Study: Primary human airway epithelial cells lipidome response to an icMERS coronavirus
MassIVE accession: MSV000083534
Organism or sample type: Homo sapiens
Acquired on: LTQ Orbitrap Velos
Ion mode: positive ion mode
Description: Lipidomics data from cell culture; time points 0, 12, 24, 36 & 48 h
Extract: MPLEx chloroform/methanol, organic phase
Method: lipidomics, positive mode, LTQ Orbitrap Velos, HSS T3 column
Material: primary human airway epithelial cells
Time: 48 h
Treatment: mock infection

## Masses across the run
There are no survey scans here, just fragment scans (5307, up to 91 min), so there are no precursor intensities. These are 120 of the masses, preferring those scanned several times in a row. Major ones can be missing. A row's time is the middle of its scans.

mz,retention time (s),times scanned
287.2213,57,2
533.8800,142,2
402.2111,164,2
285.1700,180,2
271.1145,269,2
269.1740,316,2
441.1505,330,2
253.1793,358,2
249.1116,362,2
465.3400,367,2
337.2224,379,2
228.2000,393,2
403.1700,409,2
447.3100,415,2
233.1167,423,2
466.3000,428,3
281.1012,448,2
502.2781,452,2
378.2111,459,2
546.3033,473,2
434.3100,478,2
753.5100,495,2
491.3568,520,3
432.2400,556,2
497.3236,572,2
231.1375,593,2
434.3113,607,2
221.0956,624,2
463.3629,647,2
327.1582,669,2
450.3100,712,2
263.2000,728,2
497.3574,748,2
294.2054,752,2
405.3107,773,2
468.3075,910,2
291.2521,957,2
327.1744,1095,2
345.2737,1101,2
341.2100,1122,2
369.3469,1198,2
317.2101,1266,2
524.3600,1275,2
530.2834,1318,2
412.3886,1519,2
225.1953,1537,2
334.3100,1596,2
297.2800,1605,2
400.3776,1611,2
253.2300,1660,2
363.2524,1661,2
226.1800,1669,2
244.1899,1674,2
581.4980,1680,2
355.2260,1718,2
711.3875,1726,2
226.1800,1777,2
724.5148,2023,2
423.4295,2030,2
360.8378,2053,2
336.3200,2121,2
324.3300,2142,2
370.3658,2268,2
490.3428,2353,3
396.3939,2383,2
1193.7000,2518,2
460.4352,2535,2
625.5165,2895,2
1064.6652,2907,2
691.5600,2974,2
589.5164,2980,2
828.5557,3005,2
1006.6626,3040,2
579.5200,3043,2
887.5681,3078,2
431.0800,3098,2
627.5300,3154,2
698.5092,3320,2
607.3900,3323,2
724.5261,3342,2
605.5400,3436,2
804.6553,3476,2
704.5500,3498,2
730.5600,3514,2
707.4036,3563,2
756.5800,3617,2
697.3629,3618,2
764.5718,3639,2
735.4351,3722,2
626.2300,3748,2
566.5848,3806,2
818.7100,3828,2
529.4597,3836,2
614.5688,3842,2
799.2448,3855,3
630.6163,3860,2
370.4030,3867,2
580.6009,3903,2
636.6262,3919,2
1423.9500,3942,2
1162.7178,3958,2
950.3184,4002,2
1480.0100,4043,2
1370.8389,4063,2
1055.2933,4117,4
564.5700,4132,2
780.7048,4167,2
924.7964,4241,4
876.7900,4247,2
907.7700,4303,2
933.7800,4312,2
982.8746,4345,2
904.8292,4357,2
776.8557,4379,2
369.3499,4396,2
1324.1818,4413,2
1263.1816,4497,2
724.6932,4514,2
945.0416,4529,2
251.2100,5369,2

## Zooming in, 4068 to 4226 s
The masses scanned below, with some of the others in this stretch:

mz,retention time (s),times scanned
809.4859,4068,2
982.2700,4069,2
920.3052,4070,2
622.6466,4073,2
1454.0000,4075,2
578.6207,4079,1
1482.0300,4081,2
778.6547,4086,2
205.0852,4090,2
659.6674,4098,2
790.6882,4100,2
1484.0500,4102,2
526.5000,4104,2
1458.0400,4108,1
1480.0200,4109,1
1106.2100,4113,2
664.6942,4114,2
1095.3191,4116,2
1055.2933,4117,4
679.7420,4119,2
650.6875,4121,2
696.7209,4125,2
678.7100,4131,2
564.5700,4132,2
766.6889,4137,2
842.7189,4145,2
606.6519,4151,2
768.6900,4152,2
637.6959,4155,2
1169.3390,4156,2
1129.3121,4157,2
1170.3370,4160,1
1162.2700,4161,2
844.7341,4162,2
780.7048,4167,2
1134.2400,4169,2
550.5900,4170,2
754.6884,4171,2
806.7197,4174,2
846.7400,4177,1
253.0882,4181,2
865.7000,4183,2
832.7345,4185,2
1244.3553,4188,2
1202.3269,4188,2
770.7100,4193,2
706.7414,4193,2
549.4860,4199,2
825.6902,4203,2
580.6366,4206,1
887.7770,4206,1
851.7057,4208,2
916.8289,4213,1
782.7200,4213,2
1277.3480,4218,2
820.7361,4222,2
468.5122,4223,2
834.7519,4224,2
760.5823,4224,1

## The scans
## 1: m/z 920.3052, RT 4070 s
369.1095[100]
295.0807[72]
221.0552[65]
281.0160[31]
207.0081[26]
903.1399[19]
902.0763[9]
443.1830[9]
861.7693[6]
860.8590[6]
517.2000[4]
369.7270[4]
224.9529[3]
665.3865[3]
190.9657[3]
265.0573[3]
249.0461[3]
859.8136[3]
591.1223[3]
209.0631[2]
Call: Likely siloxane background ion. A better scan would help confirm this.

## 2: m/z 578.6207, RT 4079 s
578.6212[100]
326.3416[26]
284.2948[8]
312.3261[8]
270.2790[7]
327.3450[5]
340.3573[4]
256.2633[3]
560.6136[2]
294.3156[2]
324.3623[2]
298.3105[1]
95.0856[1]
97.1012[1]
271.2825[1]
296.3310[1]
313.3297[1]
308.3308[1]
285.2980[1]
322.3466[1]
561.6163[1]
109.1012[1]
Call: [M+H]+ of C39H79NO; a weak lead is N-octadecylhenicosanamide, CCCCCCCCCCCCCCCCCCCCC(=O)NCCCCCCCCCCCCCCCCCC or something close to it.
Peak assignments: m/z 578.6212 C39H80NO+ precursor; m/z 560.6136 C39H78N+ (loss of H2O); m/z 340.3573 C22H46NO+; m/z 326.3416 C21H44NO+; m/z 324.3623 C22H46N+; m/z 312.3261 C20H42NO+; m/z 298.3105 C19H40NO+; m/z 294.3156 C20H40N+; m/z 284.2948 C18H38NO+; m/z 270.2790 C17H36NO+; m/z 256.2633 C16H34NO+; m/z 97.1012 C7H13+; m/z 95.0856 C7H11+
Possible structures for C39H79NO [M+H]+ (probability): N-octadecylhenicosanamide, CCCCCCCCCCCCCCCCCCCCC(=O)NCCCCCCCCCCCCCCCCCC (0.24); CCCCCCCCCCCCCCCCCCCCCC(=O)NCCCCCCCCCCCCCCCCC (in silico) (0.03); CCCCCCCCCCCCCCCCCCCCCCNC(=O)CCCCCCCCCCCCCCCC (in silico) (0.03); something else (0.70)

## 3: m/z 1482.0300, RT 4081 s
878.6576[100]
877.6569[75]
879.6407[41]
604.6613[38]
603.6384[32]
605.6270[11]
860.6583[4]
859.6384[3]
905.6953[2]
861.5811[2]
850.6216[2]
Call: Best ion formula, uncertain: C81H150NaO17P2+. The selected precursor is its M+2 isotope peak.

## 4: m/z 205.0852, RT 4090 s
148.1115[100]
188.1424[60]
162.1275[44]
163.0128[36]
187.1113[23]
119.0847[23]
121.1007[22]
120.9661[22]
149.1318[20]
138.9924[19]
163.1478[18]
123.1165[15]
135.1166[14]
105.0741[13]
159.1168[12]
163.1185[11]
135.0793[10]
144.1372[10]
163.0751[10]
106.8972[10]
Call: The ion is C12H13O3+. A better scan would help confirm this.

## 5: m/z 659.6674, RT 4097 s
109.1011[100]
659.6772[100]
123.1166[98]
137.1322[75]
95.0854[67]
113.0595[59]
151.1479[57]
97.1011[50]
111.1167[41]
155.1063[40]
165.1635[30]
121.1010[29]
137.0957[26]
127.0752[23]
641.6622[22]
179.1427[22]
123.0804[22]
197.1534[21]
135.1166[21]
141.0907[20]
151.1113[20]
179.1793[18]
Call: Ranked ion formulas (unconfirmed): C45H87O2+, score 0.86. Assuming C45H87O2+: fragment formulas: 197.1534 C12H21O2+, 179.1793 C13H23+, 179.1427 C12H19O+, 165.1635 C12H21+, 155.1063 C9H15O2+, 151.1479 C11H19+, 151.1113 C10H15O+, 141.0907 C8H13O2+, 137.1322 C10H17+, 137.0957 C9H13O+, 135.1166 C10H15+, 127.0752 C7H11O2+, 123.1166 C9H15+, 123.0804 C8H11O+, 121.1010 C9H13+, 113.0595 C6H9O2+, 111.1167 C8H15+, 109.1011 C8H13+, 97.1011 C7H13+, 95.0854 C7H11+.

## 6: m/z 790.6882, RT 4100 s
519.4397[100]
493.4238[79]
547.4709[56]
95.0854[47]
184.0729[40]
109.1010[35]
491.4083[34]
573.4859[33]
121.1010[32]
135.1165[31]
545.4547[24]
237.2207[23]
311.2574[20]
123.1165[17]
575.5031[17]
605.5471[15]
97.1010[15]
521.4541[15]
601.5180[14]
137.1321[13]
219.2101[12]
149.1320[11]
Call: Lipid: TG 46:3 (C49H88O6, [M+NH4]+).
Peak assignments: m/z 605.5471 C39H73O4+; m/z 601.5180 C39H69O4+; m/z 575.5031 C37H67O4+; m/z 573.4859 C37H65O4+; m/z 547.4709 C35H63O4+; m/z 545.4547 C35H61O4+; m/z 521.4541 C33H61O4+; m/z 519.4397 C33H59O4+; m/z 493.4238 C31H57O4+; m/z 491.4083 C31H55O4+; m/z 311.2574 C19H35O3+; m/z 237.2207 C16H29O+; m/z 219.2101 C16H27+; m/z 149.1320 C11H17+; m/z 137.1321 C10H17+; m/z 135.1165 C10H15+; m/z 123.1165 C9H15+; m/z 121.1010 C9H13+; m/z 109.1010 C8H13+; m/z 97.1010 C7H13+; m/z 95.0854 C7H11+

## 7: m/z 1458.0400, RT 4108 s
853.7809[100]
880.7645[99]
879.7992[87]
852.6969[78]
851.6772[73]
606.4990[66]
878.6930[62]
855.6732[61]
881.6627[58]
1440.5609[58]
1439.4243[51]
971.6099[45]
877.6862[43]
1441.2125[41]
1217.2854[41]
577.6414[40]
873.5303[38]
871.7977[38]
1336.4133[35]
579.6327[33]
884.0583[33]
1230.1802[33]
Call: Best ion formula, uncertain: C81H151O17P2+. This ion alone may not settle the call. Much of the strong signal is not assigned to this ion.

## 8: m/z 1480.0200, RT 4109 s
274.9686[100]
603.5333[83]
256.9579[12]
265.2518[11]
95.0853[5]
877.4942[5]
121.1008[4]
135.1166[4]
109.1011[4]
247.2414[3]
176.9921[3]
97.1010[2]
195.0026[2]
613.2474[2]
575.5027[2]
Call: Likely formula C81H150O17P2 ([M+Na]+, ion C81H150NaO17P2+).
Peak assignments: m/z 274.9686 C3H10NaO9P2+; m/z 265.2518 C18H33O+; m/z 256.9579 C3H8NaO8P2+; m/z 95.0853 C7H11+

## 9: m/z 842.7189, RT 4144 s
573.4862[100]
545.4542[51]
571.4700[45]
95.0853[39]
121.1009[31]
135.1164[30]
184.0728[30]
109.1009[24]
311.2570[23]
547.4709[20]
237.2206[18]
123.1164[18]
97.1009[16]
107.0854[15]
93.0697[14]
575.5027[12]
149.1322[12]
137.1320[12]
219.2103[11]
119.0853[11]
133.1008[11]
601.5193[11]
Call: Lipid: TG 50:5 (C53H92O6, [M+NH4]+).
Peak assignments: m/z 601.5193 C39H69O4+; m/z 575.5027 C37H67O4+; m/z 573.4862 C37H65O4+; m/z 571.4700 C37H63O4+; m/z 547.4709 C35H63O4+; m/z 545.4542 C35H61O4+; m/z 311.2570 C19H35O3+; m/z 237.2206 C16H29O+; m/z 219.2103 C16H27+; m/z 149.1322 C11H17+; m/z 137.1320 C10H17+; m/z 135.1164 C10H15+; m/z 133.1008 C10H13+; m/z 123.1164 C9H15+; m/z 121.1009 C9H13+; m/z 119.0853 C9H11+; m/z 109.1009 C8H13+; m/z 107.0854 C8H11+; m/z 97.1009 C7H13+; m/z 95.0853 C7H11+; m/z 93.0697 C7H9+

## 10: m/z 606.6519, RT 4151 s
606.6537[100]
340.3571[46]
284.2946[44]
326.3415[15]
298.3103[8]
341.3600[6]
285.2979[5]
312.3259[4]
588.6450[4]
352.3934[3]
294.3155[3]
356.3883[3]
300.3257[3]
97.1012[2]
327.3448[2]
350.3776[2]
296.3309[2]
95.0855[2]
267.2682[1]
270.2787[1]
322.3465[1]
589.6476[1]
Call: Best ion formula, uncertain: C41H84NO+.
Peak assignments: m/z 606.6537 C41H84NO+ precursor; m/z 588.6450 C41H82N+ (loss of H2O); m/z 356.3883 C23H50NO+; m/z 352.3934 C24H50N+; m/z 350.3776 C24H48N+; m/z 340.3571 C22H46NO+; m/z 326.3415 C21H44NO+; m/z 312.3259 C20H42NO+; m/z 300.3257 C19H42NO+; m/z 298.3103 C19H40NO+; m/z 296.3309 C20H42N+; m/z 294.3155 C20H40N+; m/z 284.2946 C18H38NO+; m/z 97.1012 C7H13+
Possible structures for C41H83NO [M+H]+ (probability): CCCCCCCCCCCCCCCCCCCCCC(=O)NCCCCCCCCCCCCCCCCCCC (in silico) (0.07); CCCCCCCCCCCCCCCCCCCCCCCNC(=O)CCCCCCCCCCCCCCCCC (in silico) (0.05); something else (0.88)

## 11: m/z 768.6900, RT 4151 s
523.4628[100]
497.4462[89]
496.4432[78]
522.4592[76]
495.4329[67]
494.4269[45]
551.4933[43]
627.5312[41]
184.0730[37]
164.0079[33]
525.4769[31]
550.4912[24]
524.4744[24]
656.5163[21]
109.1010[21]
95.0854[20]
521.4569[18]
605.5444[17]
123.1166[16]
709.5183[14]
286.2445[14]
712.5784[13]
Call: Small ions: 123.1166 C9H15+, 109.1010 C8H13+, 95.0854 C7H11+.

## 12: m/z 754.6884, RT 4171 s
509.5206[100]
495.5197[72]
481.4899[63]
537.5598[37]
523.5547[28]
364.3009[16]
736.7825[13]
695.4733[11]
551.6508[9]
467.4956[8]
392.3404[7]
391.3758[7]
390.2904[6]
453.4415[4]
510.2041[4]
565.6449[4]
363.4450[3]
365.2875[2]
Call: Best ion formula, uncertain: C46H92NO6+.

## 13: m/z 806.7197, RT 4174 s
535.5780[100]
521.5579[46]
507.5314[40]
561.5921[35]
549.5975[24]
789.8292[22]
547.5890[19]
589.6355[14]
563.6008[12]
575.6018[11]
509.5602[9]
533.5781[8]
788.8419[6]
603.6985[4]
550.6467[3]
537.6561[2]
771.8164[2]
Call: Best ion formula, uncertain: C50H96NO6+.

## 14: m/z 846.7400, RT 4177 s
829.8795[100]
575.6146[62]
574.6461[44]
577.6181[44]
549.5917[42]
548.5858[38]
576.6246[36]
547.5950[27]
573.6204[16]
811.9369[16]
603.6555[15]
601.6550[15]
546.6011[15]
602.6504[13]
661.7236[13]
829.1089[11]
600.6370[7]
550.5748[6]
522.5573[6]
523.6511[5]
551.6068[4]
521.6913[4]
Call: Best ion formula, uncertain: C53H98NO6+. The selected precursor is its M+2 isotope peak.

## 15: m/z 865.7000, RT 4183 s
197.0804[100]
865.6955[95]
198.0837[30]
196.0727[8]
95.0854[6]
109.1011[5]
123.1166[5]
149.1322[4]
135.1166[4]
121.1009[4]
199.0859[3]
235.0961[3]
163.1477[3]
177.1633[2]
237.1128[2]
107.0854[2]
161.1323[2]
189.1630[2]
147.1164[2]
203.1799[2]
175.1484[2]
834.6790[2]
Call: Small ions: 109.1011 C8H13+, 95.0854 C7H11+.

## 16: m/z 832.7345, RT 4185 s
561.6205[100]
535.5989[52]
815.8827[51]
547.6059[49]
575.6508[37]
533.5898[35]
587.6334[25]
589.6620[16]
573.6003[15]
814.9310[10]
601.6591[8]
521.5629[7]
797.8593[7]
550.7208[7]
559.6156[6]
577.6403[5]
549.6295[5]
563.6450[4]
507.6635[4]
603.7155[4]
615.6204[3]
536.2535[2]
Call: Best ion formula, uncertain: C52H98NO6+.
Peak assignments: m/z 589.6620 C42H85+; m/z 575.6508 C41H83+; m/z 563.6450 C40H83+; m/z 559.6156 C40H79+; m/z 549.6295 C39H81+; m/z 521.5629 C36H73O+

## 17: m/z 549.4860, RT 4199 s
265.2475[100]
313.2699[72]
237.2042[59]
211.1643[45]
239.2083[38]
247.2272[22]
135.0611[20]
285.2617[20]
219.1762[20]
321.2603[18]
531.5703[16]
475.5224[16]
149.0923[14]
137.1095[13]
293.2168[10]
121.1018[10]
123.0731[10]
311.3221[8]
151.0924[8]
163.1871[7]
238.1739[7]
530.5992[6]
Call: The ion is C35H65O4+. A better scan would help confirm this.

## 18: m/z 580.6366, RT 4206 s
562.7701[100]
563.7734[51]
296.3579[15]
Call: Likely inorganic or metal-containing ion. A better scan would help confirm this.

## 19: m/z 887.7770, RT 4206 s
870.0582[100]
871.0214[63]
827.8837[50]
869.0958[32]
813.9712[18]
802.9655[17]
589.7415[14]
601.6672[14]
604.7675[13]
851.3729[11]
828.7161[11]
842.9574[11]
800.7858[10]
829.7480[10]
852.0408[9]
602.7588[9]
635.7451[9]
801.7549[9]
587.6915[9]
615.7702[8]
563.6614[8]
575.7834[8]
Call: Best ion formula, uncertain: C55H103N2O6+. This ion alone may not settle the call.

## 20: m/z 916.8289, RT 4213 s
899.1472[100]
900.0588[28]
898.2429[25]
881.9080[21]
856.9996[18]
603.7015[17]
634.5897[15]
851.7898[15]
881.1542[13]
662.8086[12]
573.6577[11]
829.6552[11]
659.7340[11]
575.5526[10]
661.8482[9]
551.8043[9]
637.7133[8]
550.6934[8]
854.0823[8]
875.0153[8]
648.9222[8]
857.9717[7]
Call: Best ion formula, uncertain: C58H110NO6+.

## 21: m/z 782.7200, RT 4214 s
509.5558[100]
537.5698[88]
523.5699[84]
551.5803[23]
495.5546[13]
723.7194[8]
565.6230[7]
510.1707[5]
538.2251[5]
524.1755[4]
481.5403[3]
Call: Best ion formula, uncertain: C48H96NO6+.

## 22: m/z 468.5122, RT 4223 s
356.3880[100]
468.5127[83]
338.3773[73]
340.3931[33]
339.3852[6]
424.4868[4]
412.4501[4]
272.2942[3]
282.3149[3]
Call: Likely formula C31H66NO ([M]+, ion C31H66NO+).
Peak assignments: m/z 468.5127 C31H66NO+ precursor; m/z 424.4868 C29H62N+ (loss of C2H4O); m/z 356.3880 C23H50NO+; m/z 340.3931 C23H50N+; m/z 338.3773 C23H48N+

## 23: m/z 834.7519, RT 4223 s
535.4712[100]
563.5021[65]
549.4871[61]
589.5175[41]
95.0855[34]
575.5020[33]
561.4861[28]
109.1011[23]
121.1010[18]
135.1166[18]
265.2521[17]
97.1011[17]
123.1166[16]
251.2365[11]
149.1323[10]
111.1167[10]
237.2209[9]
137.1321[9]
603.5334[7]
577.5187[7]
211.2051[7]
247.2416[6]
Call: Level 3: TG 49:2 | C52H96O6 | [M+NH4]+.
Peak assignments: m/z 603.5334 C39H71O4+; m/z 589.5175 C38H69O4+; m/z 577.5187 C37H69O4+; m/z 575.5020 C37H67O4+; m/z 563.5021 C36H67O4+; m/z 561.4861 C36H65O4+; m/z 549.4871 C35H65O4+; m/z 535.4712 C34H63O4+; m/z 265.2521 C18H33O+; m/z 251.2365 C17H31O+; m/z 247.2416 C18H31+; m/z 237.2209 C16H29O+; m/z 211.2051 C14H27O+; m/z 149.1323 C11H17+; m/z 137.1321 C10H17+; m/z 135.1166 C10H15+; m/z 123.1166 C9H15+; m/z 121.1010 C9H13+; m/z 111.1167 C8H15+; m/z 109.1011 C8H13+; m/z 97.1011 C7H13+; m/z 95.0855 C7H11+

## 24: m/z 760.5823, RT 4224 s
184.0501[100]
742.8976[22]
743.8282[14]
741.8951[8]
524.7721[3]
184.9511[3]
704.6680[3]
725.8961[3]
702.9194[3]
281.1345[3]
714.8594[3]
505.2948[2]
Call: The ion is C42H83NO8P+.

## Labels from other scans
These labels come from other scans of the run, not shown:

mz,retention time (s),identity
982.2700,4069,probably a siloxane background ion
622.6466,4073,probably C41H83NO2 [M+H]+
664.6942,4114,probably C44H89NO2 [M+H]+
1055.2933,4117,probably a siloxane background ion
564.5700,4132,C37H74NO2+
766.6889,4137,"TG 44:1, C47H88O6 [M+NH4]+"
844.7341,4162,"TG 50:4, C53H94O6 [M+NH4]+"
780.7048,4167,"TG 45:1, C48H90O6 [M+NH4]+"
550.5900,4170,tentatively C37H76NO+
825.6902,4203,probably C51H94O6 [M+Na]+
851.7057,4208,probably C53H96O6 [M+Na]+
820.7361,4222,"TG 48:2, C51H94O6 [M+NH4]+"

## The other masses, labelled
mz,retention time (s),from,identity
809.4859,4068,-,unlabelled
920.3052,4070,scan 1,probably a siloxane background ion
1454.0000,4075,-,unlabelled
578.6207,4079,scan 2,"tentatively N-octadecylhenicosanamide or an isomer, C39H79NO [M+H]+"
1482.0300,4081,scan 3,perhaps an isotope peak of C81H150NaO17P2+
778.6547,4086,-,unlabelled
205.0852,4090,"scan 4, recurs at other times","probably C12H13O3+ (perhaps background, or a peak's tail)"
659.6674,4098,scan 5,unlabelled
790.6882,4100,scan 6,"TG 46:3, C49H88O6 [M+NH4]+"
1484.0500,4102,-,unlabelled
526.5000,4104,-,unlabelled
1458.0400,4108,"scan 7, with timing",probably [M+H]+ of the molecule that gives 1480.0200 (C81H150O17P2)
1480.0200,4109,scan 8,probably C81H150O17P2 [M+Na]+
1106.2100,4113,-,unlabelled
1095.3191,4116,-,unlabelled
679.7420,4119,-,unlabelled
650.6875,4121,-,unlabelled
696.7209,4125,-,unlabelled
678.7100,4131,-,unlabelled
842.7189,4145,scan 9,"TG 50:5, C53H92O6 [M+NH4]+"
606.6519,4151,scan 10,tentatively C41H84NO+
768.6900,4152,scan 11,unlabelled
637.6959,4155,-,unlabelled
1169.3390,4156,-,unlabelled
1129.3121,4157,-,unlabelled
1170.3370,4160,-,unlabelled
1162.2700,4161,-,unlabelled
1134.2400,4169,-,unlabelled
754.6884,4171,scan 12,tentatively C46H92NO6+
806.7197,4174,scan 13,tentatively C50H96NO6+
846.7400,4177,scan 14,perhaps an isotope peak of C53H98NO6+
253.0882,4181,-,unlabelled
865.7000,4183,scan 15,unlabelled
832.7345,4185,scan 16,tentatively C52H98NO6+
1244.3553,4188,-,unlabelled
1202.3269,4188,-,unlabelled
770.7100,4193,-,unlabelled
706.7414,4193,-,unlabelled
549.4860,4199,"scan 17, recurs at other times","probably C35H65O4+ (perhaps background, or a peak's tail)"
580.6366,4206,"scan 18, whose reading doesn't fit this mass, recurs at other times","unlabelled (perhaps background, or a peak's tail)"
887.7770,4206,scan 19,tentatively C55H103N2O6+
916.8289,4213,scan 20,tentatively C58H110NO6+
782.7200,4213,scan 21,tentatively C48H96NO6+
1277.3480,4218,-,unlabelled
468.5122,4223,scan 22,probably C31H66NO [M]+
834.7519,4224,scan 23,"TG 49:2, C52H96O6 [M+NH4]+"
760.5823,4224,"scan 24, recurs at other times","C42H83NO8P+ (perhaps background, or a peak's tail)"

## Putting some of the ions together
- At 4109 s, 2 masses probably come from one molecule, C81H150O17P2: 1480.0200 [M+Na]+ and 1458.0400 [M+H]+.